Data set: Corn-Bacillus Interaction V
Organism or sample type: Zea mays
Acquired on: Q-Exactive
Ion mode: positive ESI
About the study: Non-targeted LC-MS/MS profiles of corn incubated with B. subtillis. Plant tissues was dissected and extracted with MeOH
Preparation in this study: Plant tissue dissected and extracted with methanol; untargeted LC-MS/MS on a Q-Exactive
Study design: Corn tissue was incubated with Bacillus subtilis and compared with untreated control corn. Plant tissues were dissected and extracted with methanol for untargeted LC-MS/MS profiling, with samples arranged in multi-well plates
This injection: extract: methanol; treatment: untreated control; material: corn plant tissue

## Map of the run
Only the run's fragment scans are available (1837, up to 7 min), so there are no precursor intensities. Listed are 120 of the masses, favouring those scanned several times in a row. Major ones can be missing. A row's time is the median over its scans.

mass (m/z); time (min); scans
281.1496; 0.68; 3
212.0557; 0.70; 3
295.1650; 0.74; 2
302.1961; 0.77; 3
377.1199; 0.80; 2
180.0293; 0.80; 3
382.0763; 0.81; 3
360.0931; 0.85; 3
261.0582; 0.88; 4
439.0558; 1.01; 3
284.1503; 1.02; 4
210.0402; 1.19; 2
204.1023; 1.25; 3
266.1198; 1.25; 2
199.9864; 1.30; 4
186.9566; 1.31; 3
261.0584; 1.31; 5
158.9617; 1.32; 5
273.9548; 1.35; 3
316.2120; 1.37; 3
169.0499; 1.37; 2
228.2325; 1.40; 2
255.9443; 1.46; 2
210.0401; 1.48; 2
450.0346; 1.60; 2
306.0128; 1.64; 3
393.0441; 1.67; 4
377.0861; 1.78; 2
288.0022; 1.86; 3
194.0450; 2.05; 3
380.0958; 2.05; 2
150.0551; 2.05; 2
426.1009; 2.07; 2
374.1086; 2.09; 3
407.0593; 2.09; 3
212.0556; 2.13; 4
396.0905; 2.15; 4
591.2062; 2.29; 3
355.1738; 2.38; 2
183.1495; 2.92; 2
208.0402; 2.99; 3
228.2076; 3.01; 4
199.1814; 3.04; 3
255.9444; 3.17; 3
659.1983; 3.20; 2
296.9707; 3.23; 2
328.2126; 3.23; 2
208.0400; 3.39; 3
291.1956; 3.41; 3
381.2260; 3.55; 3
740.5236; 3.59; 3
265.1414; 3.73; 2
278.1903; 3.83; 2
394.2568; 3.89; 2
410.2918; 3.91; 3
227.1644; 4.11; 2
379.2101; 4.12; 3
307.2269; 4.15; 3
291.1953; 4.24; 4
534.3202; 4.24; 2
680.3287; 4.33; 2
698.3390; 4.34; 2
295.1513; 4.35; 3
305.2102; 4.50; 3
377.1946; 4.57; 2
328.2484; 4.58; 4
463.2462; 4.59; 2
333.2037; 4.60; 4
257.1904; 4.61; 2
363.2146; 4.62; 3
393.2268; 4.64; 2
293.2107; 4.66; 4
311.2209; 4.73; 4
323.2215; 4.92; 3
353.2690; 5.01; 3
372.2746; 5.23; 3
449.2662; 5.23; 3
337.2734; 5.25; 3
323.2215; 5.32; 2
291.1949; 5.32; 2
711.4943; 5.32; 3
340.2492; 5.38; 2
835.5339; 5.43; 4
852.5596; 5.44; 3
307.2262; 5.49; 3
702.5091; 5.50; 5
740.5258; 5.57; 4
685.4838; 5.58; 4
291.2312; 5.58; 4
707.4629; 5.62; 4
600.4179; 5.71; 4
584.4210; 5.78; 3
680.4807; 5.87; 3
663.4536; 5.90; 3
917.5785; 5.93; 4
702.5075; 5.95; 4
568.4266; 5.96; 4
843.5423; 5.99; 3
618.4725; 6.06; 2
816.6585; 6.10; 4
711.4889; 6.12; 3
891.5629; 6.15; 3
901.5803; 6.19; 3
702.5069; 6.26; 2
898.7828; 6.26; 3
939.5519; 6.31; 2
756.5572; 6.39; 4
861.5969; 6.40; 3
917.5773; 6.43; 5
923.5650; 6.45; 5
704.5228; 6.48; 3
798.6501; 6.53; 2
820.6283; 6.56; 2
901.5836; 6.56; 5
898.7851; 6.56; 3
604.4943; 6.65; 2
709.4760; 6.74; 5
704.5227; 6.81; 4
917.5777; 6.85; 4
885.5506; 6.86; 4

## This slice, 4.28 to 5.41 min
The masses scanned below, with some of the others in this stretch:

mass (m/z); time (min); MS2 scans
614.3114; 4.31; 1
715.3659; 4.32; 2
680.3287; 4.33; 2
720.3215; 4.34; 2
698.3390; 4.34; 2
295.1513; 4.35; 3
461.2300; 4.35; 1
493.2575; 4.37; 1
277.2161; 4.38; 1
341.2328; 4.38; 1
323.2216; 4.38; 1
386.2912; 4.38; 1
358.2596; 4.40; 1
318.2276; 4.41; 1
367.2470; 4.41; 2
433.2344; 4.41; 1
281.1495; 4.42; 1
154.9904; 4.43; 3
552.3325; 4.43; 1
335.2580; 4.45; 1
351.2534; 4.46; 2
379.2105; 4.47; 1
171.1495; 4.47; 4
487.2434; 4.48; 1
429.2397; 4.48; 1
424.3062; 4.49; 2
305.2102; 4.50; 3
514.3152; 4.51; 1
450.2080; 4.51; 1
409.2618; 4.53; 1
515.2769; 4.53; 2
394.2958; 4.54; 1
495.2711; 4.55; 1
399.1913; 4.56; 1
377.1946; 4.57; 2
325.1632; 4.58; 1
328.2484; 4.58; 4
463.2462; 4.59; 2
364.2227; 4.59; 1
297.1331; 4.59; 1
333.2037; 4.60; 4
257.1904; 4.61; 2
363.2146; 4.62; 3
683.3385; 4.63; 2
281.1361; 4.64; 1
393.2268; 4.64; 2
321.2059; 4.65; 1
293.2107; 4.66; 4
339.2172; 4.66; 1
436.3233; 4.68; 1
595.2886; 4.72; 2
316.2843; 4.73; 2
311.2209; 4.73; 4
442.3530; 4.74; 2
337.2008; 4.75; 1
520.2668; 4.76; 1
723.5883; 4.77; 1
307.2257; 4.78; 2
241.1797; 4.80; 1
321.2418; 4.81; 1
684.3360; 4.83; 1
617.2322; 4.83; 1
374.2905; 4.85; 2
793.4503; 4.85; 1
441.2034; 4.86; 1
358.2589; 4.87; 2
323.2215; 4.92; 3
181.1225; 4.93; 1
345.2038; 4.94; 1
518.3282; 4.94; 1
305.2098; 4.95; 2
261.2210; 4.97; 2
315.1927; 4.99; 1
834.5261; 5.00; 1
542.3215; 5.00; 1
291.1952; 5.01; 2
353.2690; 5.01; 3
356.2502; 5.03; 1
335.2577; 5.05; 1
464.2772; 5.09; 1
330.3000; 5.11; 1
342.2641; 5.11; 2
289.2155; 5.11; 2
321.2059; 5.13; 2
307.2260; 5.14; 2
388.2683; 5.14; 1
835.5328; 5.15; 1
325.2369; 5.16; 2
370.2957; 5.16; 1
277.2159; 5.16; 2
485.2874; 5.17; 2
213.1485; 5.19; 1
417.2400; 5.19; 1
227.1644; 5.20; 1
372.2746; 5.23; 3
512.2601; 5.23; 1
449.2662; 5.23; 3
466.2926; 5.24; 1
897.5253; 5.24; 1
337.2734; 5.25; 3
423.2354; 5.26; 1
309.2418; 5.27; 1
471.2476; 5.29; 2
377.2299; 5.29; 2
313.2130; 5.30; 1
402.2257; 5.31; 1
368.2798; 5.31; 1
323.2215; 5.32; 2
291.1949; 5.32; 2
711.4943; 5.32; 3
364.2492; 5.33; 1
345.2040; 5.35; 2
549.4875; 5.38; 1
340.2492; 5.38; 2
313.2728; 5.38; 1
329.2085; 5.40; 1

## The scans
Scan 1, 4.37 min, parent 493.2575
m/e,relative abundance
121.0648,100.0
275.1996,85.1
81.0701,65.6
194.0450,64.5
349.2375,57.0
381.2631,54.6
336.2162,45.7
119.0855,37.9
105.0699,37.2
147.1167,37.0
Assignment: Small ions: 147.1167 C11H15+, 119.0855 C9H11+, 105.0699 C8H9+, 81.0701 C6H9+.

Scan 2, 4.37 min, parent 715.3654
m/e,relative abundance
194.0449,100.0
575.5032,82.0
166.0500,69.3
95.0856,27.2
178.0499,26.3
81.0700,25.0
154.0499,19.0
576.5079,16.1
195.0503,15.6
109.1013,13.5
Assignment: Small ions: 109.1013 C8H13+, 95.0856 C7H11+, 81.0700 C6H9+.

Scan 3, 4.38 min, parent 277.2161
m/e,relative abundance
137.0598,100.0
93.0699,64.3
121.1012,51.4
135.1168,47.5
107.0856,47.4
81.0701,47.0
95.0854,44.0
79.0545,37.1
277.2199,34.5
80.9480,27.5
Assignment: The ion is C18H29O2+. Estimated probability 1.00. Class: Fatty Acyls.
Fragment ions: 79.0545 = C6H7+; 81.0701 = C6H9+; 93.0699 = C7H9+; 95.0854 = C7H11+; 107.0856 = C8H11+; 121.1012 = C9H13+; 135.1168 = C10H15+; 137.0598 = C8H9O2+

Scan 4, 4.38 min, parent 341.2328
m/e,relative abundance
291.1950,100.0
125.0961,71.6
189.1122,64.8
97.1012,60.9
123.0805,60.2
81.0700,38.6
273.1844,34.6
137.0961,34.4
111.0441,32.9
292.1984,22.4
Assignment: The ion is C19H33O5+. Estimated probability 0.99.
Fragment ions: 81.0700 = C6H9+; 97.1012 = C7H13+; 111.0441 = C6H7O2+; 123.0805 = C8H11O+; 125.0961 = C8H13O+; 137.0961 = C9H13O+; 189.1122 = C9H17O4+; 273.1844 = C18H25O2+; 291.1950 = C18H27O3+

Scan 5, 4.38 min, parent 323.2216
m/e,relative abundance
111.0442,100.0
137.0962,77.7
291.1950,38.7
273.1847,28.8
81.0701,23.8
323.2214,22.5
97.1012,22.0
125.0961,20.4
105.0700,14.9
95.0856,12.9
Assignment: The ion is C19H31O4+. Estimated probability 0.98.
Fragment ions: 81.0701 = C6H9+; 95.0856 = C7H11+; 97.1012 = C7H13+; 105.0700 = C8H9+; 111.0442 = C6H7O2+; 125.0961 = C8H13O+; 137.0962 = C9H13O+; 273.1847 = C18H25O2+; 291.1950 = C18H27O3+ (CH4O lost); 323.2214 = precursor

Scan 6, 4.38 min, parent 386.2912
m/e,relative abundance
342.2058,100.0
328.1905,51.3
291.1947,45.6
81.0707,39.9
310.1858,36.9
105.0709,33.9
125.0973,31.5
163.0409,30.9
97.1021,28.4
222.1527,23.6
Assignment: Best ion formula, uncertain: C21H40NO5+.

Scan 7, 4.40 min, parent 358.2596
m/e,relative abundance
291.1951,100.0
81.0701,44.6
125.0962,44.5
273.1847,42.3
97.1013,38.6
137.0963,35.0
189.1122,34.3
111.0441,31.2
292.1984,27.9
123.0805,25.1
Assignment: C19H36NO5+; most likely C19H32O5 as [M+NH4]+. No structure assigned. Estimated probability 0.99.
Fragment ions: 81.0701 = C6H9+; 97.1013 = C7H13+; 111.0441 = C6H7O2+; 123.0805 = C8H11O+; 125.0962 = C8H13O+; 137.0963 = C9H13O+; 189.1122 = C9H17O4+; 273.1847 = C18H25O2+; 291.1951 = C18H27O3+

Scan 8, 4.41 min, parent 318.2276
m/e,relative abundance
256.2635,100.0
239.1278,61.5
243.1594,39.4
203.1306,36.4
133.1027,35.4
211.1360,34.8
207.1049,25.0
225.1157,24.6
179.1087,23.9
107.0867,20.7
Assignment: No annotation.

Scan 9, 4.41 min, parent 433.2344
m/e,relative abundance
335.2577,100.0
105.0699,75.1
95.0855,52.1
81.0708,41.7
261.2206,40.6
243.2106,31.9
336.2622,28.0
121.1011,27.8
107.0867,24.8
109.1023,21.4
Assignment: C21H38O7P+; most likely C21H37O7P as [M+H]+. No structure assigned. Estimated probability 0.82. Class: Glycerophospholipids. A better scan would help confirm this.
Fragment ions: 81.0708 = C6H9+; 95.0855 = C7H11+; 105.0699 = C8H9+; 109.1023 = C8H13+; 121.1011 = C9H13+; 243.2106 = C18H27+; 261.2206 = C18H29O+; 335.2577 = C21H35O3+ (H3PO4 lost)

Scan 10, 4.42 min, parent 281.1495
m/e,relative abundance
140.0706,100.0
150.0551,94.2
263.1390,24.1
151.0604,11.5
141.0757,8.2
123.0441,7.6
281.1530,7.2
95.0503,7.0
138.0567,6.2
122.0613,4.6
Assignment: C14H21N2O4+; most likely C14H20N2O4 as [M+H]+. No structure assigned. Estimated probability 0.81.
Fragment ions: 95.0503 = C6H7O+; 123.0441 = C7H7O2+; 140.0706 = C7H10NO2+; 150.0551 = C8H8NO2+; 263.1390 = C14H19N2O3+ (H2O lost); 281.1530 = precursor

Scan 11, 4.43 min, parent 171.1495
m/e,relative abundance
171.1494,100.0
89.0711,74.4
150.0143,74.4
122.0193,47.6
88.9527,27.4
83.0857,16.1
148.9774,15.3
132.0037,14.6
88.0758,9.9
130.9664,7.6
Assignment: Best ion formula, uncertain: C9H19N2O+. The call may need more than this one scan.

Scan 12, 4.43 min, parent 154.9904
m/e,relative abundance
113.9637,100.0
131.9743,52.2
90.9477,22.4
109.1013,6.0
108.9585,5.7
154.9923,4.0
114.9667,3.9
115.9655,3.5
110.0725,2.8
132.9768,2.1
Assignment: Likely inorganic or metal-containing ion. Estimated probability 0.80.

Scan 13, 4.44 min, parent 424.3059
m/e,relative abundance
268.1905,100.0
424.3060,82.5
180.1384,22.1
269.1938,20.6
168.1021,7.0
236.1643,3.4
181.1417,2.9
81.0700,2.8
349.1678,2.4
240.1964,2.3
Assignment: Ranked ion formulas (unconfirmed): C24H42NO5+ 0.44.

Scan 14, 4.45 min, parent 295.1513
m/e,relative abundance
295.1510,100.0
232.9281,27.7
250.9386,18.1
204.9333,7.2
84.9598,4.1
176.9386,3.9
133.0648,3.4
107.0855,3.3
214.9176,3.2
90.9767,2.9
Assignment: C14H24NaO5+; most likely C14H24O5 as [M+Na]+. No structure assigned.

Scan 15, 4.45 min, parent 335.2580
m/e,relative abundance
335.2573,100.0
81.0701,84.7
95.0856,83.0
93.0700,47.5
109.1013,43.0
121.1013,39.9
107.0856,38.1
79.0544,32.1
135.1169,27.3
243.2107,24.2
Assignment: The ion is C21H35O3+. Estimated probability 1.00.
Fragment ions: 79.0544 = C6H7+; 81.0701 = C6H9+; 93.0700 = C7H9+; 95.0856 = C7H11+; 107.0856 = C8H11+; 109.1013 = C8H13+; 121.1013 = C9H13+; 135.1169 = C10H15+; 243.2107 = C18H27+ (C3H8O3 lost); 335.2573 = precursor

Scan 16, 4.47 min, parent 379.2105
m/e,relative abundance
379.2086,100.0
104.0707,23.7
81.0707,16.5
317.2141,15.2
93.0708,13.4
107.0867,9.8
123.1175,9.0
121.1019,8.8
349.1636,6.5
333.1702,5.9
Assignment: Losses from the precursor: C2H6O to 333.1702. Small ions: 123.1175 C9H15+, 121.1019 C9H13+, 107.0867 C8H11+, 104.0707 C4H10NO2+, 93.0708 C7H9+, 81.0707 C6H9+.

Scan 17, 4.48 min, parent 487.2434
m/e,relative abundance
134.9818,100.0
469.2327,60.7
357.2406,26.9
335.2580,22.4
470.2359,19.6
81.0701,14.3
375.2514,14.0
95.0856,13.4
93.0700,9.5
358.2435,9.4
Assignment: Best ion formula, uncertain: C22H41NaO8P+. Estimated probability 0.59.
Fragment ions: 81.0701 = C6H9+; 93.0700 = C7H9+; 95.0856 = C7H11+; 134.9818 = CH5NaO4P+; 375.2514 = C21H36NaO4+; 469.2327 = C22H39NaO7P+ (H2O lost)

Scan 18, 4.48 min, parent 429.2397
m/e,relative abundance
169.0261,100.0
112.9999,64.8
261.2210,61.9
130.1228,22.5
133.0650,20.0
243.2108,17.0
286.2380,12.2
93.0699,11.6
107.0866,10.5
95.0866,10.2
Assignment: Small ions: 107.0866 C8H11+, 95.0866 C7H11+, 93.0699 C7H9+.

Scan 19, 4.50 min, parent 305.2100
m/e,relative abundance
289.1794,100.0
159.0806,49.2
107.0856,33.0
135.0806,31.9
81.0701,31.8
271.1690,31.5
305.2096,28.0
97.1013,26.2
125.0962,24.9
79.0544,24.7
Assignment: The ion is C19H29O3+. Estimated probability 0.98.
Fragment ions: 79.0544 = C6H7+; 81.0701 = C6H9+; 97.1013 = C7H13+; 107.0856 = C8H11+; 125.0962 = C8H13O+; 135.0806 = C9H11O+; 159.0806 = C11H11O+; 271.1690 = C18H23O2+; 289.1794 = C18H25O3+ (CH4 lost); 305.2096 = precursor

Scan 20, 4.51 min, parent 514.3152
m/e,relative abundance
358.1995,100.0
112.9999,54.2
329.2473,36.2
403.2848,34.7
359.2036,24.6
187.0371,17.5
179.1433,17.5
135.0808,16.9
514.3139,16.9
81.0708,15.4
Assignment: Best ion formula, uncertain: C28H45NNaO6+. Another ion of the same compound would help confirm this. Estimated probability 0.71.
Fragment ions: 81.0708 = C6H9+; 135.0808 = C9H11O+; 179.1433 = C12H19O+; 187.0371 = C9H8NaO3+; 514.3139 = precursor

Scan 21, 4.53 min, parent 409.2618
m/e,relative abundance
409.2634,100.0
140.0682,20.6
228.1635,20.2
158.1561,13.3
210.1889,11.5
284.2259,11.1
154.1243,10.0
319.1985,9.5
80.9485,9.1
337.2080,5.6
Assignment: Not annotated.

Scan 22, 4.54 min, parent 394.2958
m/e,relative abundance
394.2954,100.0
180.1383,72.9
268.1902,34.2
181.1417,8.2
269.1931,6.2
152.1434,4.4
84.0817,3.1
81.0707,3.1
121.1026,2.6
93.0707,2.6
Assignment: Best ion formula, uncertain: C23H40NO4+. A better scan would help confirm this. Estimated probability 0.80.
Fragment ions: 81.0707 = C6H9+; 84.0817 = C5H10N+; 152.1434 = C10H18N+; 180.1383 = C11H18NO+; 268.1902 = C15H26NO3+; 394.2954 = precursor

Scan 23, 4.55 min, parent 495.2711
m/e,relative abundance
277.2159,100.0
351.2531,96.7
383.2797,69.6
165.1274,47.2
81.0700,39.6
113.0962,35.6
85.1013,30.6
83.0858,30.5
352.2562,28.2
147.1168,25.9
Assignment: Small ions: 147.1168 C11H15+, 85.1013 C6H13+, 83.0858 C6H11+, 81.0700 C6H9+. Ranked ion formulas (unconfirmed): C25H39N2O8+ 0.10.

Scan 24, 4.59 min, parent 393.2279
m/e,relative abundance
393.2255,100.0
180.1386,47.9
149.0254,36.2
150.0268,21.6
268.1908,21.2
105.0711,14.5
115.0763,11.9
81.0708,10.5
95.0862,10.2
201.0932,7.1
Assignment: Best ion formula, uncertain: C22H33O6+.

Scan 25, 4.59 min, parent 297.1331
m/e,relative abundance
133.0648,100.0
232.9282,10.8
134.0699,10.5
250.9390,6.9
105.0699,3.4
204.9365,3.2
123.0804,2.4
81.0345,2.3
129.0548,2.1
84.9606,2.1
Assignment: C15H21O6+; most likely C15H20O6 as [M+H]+. No structure assigned. Estimated probability 0.87.
Fragment ions: 133.0648 = C9H9O+

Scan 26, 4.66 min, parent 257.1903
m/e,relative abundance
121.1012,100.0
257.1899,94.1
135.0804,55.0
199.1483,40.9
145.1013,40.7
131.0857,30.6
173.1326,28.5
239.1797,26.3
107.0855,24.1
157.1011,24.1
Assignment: The ion is C18H25O+. Estimated probability 1.00. Class: Prenol lipids.
Fragment ions: 107.0855 = C8H11+; 121.1012 = C9H13+; 131.0857 = C10H11+; 135.0804 = C9H11O+; 145.1013 = C11H13+; 157.1011 = C12H13+; 173.1326 = C13H17+ (C5H8O lost); 199.1483 = C15H19+ (C3H6O lost); 239.1797 = C18H23+ (H2O lost); 257.1899 = precursor

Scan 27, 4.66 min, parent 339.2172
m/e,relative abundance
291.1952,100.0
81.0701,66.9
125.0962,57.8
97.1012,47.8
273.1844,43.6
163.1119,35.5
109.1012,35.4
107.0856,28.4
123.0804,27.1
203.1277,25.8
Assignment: The ion is C19H31O5+. Estimated probability 1.00.
Fragment ions: 81.0701 = C6H9+; 97.1012 = C7H13+; 107.0856 = C8H11+; 109.1012 = C8H13+; 123.0804 = C8H11O+; 125.0962 = C8H13O+; 163.1119 = C11H15O+; 203.1277 = C10H19O4+; 273.1844 = C18H25O2+; 291.1952 = C18H27O3+ (CH4O2 lost)

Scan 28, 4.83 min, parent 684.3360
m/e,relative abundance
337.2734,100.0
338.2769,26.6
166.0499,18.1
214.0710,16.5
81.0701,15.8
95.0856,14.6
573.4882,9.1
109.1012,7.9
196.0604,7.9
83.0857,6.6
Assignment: Small ions: 109.1012 C8H13+, 95.0856 C7H11+, 83.0857 C6H11+, 81.0701 C6H9+.

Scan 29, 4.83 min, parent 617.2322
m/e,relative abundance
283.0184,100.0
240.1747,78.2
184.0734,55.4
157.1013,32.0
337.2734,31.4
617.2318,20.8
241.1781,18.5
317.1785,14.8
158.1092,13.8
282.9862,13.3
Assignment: Small ions: 157.1013 C12H13+.

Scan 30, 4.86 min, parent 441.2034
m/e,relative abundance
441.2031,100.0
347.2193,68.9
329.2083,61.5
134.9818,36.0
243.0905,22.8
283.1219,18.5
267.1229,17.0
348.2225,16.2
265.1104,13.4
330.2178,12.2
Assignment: No annotation.

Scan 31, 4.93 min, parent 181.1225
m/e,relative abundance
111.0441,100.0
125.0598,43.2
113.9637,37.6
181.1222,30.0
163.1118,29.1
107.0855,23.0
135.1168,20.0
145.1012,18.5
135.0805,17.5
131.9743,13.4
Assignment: C11H17O2+; most likely C11H16O2 as [M+H]+. No structure assigned. Estimated probability 0.75.
Fragment ions: 107.0855 = C8H11+ (C3H6O2 lost); 111.0441 = C6H7O2+ (C5H10 lost); 125.0598 = C7H9O2+ (C4H8 lost); 135.0805 = C9H11O+ (C2H6O lost); 135.1168 = C10H15+ (CH2O2 lost); 145.1012 = C11H13+ (2 H2O lost); 163.1118 = C11H15O+ (H2O lost); 181.1222 = precursor

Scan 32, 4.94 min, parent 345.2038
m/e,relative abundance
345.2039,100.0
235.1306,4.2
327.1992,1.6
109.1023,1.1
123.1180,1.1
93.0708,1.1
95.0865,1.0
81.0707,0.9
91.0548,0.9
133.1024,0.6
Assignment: C19H30NaO4+; most likely C19H30O4 as [M+Na]+. No structure assigned. Estimated probability 0.84.
Fragment ions: 81.0707 = C6H9+; 91.0548 = C7H7+; 93.0708 = C7H9+; 95.0865 = C7H11+; 109.1023 = C8H13+; 235.1306 = C12H20NaO3+; 345.2039 = precursor

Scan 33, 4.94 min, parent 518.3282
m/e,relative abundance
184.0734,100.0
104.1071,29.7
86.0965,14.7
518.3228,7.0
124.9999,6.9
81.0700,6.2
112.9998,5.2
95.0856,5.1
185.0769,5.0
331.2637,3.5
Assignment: Best ion formula, uncertain: C26H49NO7P+. A better scan would help confirm this. Estimated probability 0.58.
Fragment ions: 81.0700 = C6H9+; 86.0965 = C5H12N+; 95.0856 = C7H11+; 104.1071 = C5H14NO+; 112.9998 = CH6O4P+; 124.9999 = C2H6O4P+; 184.0734 = C5H15NO4P+; 518.3228 = precursor

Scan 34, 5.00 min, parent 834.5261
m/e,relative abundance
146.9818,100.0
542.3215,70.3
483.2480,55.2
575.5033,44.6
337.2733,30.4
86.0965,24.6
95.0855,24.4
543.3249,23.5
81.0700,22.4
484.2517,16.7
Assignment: Small ions: 95.0855 C7H11+, 86.0965 C5H12N+, 81.0700 C6H9+.

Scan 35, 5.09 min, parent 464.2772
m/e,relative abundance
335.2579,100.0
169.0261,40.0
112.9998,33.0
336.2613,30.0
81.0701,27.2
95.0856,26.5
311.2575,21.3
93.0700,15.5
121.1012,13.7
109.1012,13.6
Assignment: C22H43NO7P+; most likely C22H39O7P as [M+NH4]+. No structure assigned. Another ion of the same compound would help confirm this. Estimated probability 0.78.
Fragment ions: 81.0701 = C6H9+; 93.0700 = C7H9+; 95.0856 = C7H11+; 109.1012 = C8H13+; 112.9998 = CH6O4P+; 121.1012 = C9H13+; 169.0261 = C4H10O5P+; 311.2575 = C19H35O3+; 335.2579 = C21H35O3+

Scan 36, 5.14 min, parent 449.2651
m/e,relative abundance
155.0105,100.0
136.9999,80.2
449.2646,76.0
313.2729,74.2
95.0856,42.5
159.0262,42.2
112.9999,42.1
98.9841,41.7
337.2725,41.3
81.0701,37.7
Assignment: [M+H]+ of C22H41O7P; a weak lead is CCCCCC=CCC=CCCCCCCCC(=O)OCC(O)COP(=O)(O)OC or something close to it. Estimated probability 0.51. Class: Glycerophospholipids. A better scan would help confirm this.
Fragment ions: 81.0701 = C6H9+; 95.0856 = C7H11+; 98.9841 = H4O4P+; 112.9999 = CH6O4P+; 136.9999 = C3H6O4P+; 155.0105 = C3H8O5P+; 313.2729 = C19H37O3+; 337.2725 = C21H37O3+; 449.2646 = precursor
Structure candidates for C22H41O7P [M+H]+, most likely first: CCCCCC=CCC=CCCCCCCCC(=O)OCC(O)COP(=O)(O)OC (0.36); CCCCCC=CCC=CCCCCCCCC(=O)OC(CO)COP(=O)(O)OC (in silico) (0.04); none of these (0.60)

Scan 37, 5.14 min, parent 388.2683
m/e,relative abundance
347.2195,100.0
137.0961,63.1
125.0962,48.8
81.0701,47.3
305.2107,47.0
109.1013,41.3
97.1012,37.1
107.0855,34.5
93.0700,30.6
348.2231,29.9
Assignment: C20H38NO6+; most likely C20H34O6 as [M+NH4]+. No structure assigned. Estimated probability 0.98.
Fragment ions: 81.0701 = C6H9+; 93.0700 = C7H9+; 97.1012 = C7H13+; 107.0855 = C8H11+; 109.1013 = C8H13+; 125.0962 = C8H13O+; 137.0961 = C9H13O+; 305.2107 = C19H29O3+

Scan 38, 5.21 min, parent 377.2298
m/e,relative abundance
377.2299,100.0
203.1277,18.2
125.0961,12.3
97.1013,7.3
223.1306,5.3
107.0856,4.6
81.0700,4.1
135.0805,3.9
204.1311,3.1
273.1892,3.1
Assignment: C20H34NaO5+; most likely C20H34O5 as [M+Na]+. No structure assigned. Estimated probability 0.86.
Fragment ions: 81.0700 = C6H9+; 97.1013 = C7H13+; 107.0856 = C8H11+; 125.0961 = C8H13O+; 135.0805 = C9H11O+; 203.1277 = C10H19O4+; 223.1306 = C11H20NaO3+; 377.2299 = precursor
Structure candidates for C20H34O5 [M+Na]+, most likely first: Prostaglandin H1, CCCCCC(O)C=CC1C2CC(OO2)C1CCCCCCC(=O)O (0.11); none of these (0.89)

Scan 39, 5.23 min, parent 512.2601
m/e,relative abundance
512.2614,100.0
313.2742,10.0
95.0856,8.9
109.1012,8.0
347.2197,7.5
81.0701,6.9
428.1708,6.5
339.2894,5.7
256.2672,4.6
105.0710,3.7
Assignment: Small ions: 109.1012 C8H13+, 105.0710 C8H9+, 95.0856 C7H11+, 81.0701 C6H9+.

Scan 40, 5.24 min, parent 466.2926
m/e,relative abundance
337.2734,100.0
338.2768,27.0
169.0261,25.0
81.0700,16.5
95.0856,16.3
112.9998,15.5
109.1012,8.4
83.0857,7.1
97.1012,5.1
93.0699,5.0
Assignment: Elutes with scan 36, and the two masses fit one molecule, C22H41O7P, as [M+H]+ there and [M+NH4]+ here. [M+NH4]+ of C22H41O7P; a weak lead is CCCCCC=CCC=CCCCCCCCC(=O)OCC(O)COP(=O)(O)OC or something close to it. Estimated probability 0.52. Class: Glycerophospholipids.
Fragment ions: 81.0700 = C6H9+; 83.0857 = C6H11+; 93.0699 = C7H9+; 95.0856 = C7H11+; 97.1012 = C7H13+; 109.1012 = C8H13+; 112.9998 = CH6O4P+; 169.0261 = C4H10O5P+; 337.2734 = C21H37O3+

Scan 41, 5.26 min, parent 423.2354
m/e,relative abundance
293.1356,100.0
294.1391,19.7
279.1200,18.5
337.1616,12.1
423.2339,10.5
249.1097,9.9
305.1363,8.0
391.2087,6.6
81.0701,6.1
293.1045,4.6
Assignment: C21H36NaO7+; most likely C21H36O7 as [M+Na]+. No structure assigned. A better scan would help confirm this. Estimated probability 0.71.
Fragment ions: 81.0701 = C6H9+; 249.1097 = C12H18NaO4+; 279.1200 = C13H20NaO5+; 293.1356 = C14H22NaO5+; 305.1363 = C15H22NaO5+; 337.1616 = C16H26NaO6+ (C5H10O lost); 391.2087 = C20H32NaO6+ (CH4O lost); 423.2339 = precursor

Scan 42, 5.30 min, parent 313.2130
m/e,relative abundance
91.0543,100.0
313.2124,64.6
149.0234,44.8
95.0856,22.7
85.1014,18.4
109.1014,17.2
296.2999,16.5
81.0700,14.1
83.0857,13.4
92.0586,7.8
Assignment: Best ion formula, uncertain: C16H29N2O4+. A better scan would help confirm this. Estimated probability 0.76.
Fragment ions: 81.0700 = C6H9+; 83.0857 = C6H11+; 85.1014 = C6H13+; 91.0543 = C7H7+; 95.0856 = C7H11+; 109.1014 = C8H13+; 149.0234 = C8H5O3+; 313.2124 = precursor

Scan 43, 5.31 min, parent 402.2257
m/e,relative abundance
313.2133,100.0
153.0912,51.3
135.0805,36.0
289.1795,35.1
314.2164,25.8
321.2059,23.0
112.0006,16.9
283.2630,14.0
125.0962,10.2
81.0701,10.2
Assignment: Small ions: 81.0701 C6H9+.

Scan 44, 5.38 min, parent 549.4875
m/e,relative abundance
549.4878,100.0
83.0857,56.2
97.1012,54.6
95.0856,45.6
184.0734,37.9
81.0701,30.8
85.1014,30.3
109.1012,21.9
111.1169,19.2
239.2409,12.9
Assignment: Ranked ion formulas (unconfirmed): C35H65O4+ 0.61. If C35H65O4+: assigned ions: 111.1169 C8H15+, 109.1012 C8H13+, 97.1012 C7H13+, 95.0856 C7H11+, 85.1014 C6H13+, 83.0857 C6H11+, 81.0701 C6H9+.

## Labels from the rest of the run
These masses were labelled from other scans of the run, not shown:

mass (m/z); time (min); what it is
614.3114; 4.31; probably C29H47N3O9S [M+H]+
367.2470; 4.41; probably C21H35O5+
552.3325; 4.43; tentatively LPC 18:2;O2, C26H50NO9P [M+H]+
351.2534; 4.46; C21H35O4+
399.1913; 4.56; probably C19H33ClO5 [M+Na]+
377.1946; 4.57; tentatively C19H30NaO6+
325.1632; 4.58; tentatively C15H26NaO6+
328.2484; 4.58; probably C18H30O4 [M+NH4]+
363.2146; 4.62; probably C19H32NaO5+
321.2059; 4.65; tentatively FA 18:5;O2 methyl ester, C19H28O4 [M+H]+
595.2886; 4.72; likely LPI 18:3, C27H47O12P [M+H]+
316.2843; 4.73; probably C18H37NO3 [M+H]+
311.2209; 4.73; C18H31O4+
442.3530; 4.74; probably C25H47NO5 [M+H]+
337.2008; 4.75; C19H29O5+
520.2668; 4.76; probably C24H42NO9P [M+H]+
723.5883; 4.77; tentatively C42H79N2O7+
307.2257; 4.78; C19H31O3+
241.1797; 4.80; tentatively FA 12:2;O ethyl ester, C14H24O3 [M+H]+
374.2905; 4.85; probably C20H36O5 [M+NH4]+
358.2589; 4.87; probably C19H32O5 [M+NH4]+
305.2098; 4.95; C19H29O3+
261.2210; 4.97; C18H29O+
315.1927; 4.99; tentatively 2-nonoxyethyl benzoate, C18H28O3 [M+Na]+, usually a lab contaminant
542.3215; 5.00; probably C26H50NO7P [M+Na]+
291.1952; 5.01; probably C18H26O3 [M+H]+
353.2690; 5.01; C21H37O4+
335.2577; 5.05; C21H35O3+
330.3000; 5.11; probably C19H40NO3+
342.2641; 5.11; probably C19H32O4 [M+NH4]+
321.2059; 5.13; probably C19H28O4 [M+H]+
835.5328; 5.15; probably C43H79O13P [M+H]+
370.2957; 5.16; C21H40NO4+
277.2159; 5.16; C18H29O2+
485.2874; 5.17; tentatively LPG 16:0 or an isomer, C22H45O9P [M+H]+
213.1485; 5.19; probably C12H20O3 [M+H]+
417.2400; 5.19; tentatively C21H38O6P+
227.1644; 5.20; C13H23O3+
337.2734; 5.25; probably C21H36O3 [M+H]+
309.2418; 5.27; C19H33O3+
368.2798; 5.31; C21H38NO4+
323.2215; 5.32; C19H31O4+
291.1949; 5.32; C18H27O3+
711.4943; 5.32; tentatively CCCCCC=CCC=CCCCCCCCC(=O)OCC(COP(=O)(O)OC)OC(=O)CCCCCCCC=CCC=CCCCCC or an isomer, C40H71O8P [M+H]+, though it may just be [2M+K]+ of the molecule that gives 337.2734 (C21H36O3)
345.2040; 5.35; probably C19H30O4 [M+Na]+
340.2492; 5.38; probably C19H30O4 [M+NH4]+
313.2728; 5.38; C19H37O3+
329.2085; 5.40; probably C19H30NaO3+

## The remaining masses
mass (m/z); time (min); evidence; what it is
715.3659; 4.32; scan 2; unlabelled
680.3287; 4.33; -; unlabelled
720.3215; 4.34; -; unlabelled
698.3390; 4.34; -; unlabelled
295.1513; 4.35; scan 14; probably C14H24O5 [M+Na]+
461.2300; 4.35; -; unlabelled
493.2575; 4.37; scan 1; unlabelled
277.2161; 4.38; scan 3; C18H29O2+
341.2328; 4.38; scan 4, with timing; probably [M+H]+ of the molecule that gives 358.2596 (C19H32O5)
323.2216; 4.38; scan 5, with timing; probably [M+H-H2O]+ of the molecule that gives 358.2596 (C19H32O5)
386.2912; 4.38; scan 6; tentatively C21H40NO5+
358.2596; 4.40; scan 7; probably C19H32O5 [M+NH4]+
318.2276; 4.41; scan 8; unlabelled
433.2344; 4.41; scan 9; probably C21H37O7P [M+H]+
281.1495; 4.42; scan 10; probably C14H20N2O4 [M+H]+
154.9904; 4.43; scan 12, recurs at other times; probably an inorganic or metal-containing ion (perhaps background, or a peak's tail)
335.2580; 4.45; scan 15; C21H35O3+
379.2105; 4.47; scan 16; unlabelled
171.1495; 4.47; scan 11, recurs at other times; tentatively C9H19N2O+ (perhaps background, or a peak's tail)
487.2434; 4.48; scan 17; tentatively C22H41NaO8P+
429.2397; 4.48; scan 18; unlabelled
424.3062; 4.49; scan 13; unlabelled
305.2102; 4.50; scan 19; C19H29O3+
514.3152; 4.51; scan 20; tentatively C28H45NNaO6+
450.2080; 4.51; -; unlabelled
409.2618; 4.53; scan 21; unlabelled
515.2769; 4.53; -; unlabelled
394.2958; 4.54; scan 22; tentatively C23H40NO4+
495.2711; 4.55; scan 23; unlabelled
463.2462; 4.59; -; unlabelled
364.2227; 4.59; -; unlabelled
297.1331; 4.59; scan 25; probably C15H20O6 [M+H]+
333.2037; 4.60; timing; probably [M+Na]+ of the molecule that gives 328.2484 (C18H30O4)
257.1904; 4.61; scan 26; C18H25O+
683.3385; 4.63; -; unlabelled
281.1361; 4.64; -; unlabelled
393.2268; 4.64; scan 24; tentatively C22H33O6+
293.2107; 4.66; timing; probably [M+H-H2O]+ of the molecule that gives 328.2484 (C18H30O4)
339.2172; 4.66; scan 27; C19H31O5+
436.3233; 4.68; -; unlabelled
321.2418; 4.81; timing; probably [M+H-2H2O]+ of the molecule that gives 374.2905 (C20H36O5)
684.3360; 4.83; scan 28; unlabelled
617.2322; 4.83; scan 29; unlabelled
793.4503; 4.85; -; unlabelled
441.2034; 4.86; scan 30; unlabelled
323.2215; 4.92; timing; probably [M+H]+ of the molecule that gives 345.2038 (C19H30O4)
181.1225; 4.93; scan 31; probably C11H16O2 [M+H]+
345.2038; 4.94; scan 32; probably C19H30O4 [M+Na]+
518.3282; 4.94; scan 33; tentatively C26H49NO7P+
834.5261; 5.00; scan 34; unlabelled
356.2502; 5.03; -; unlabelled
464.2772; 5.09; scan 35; probably C22H39O7P [M+NH4]+
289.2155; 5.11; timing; probably [M+H-2H2O]+ of the molecule that gives 342.2641 (C19H32O4)
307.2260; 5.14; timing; probably [M+H-H2O]+ of the molecule that gives 342.2641 (C19H32O4)
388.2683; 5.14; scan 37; probably C20H34O6 [M+NH4]+
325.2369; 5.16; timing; probably [M+H]+ of the molecule that gives 342.2641 (C19H32O4)
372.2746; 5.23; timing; probably [M+NH4]+ of the molecule that gives 377.2299 (C20H34O5)
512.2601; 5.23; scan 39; unlabelled
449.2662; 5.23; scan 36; tentatively CCCCCC=CCC=CCCCCCCCC(=O)OCC(O)COP(=O)(O)OC or an isomer, C22H41O7P [M+H]+
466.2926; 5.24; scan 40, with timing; probably [M+NH4]+ of the molecule that gives 449.2662 (tentatively CCCCCC=CCC=CCCCCCCCC(=O)OCC(O)COP(=O)(O)OC or an isomer)
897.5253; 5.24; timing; probably [2M+H]+ of the molecule that gives 449.2662 (tentatively CCCCCC=CCC=CCCCCCCCC(=O)OCC(O)COP(=O)(O)OC or an isomer)
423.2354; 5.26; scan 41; probably C21H36O7 [M+Na]+
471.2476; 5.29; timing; probably [M+Na]+ of the molecule that gives 449.2662 (tentatively CCCCCC=CCC=CCCCCCCCC(=O)OCC(O)COP(=O)(O)OC or an isomer)
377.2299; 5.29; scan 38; probably C20H34O5 [M+Na]+
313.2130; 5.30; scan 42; tentatively C16H29N2O4+
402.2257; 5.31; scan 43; unlabelled
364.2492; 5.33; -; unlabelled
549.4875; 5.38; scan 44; unlabelled

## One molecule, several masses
- At 4.40 min, 3 masses probably come from one molecule, C19H32O5: 358.2596 [M+NH4]+, 341.2328 [M+H]+ and 323.2216 [M+H-H2O]+.
- At 4.58 min, 3 masses probably come from one molecule, C18H30O4: 328.2484 [M+NH4]+, 333.2037 [M+Na]+ and 293.2107 [M+H-H2O]+.
- At 4.85 min, 2 masses probably come from one molecule, C20H36O5: 374.2905 [M+NH4]+ and 321.2418 [M+H-2H2O]+.
- At 4.94 min, 2 masses probably come from one molecule, C19H30O4: 345.2038 [M+Na]+ and 323.2215 [M+H]+.
- At 5.11 min, 4 masses probably come from one molecule, C19H32O4: 342.2641 [M+NH4]+, 325.2369 [M+H]+, 307.2260 [M+H-H2O]+ and 289.2155 [M+H-2H2O]+.
- At 5.23 min, 4 masses probably come from one molecule, tentatively CCCCCC=CCC=CCCCCCCCC(=O)OCC(O)COP(=O)(O)OC or an isomer (C22H41O7P): 449.2662 [M+H]+, 471.2476 [M+Na]+, 466.2926 [M+NH4]+ and 897.5253 [2M+H]+.
- At 5.29 min, 2 masses probably come from one molecule, C20H34O5: 377.2299 [M+Na]+ and 372.2746 [M+NH4]+.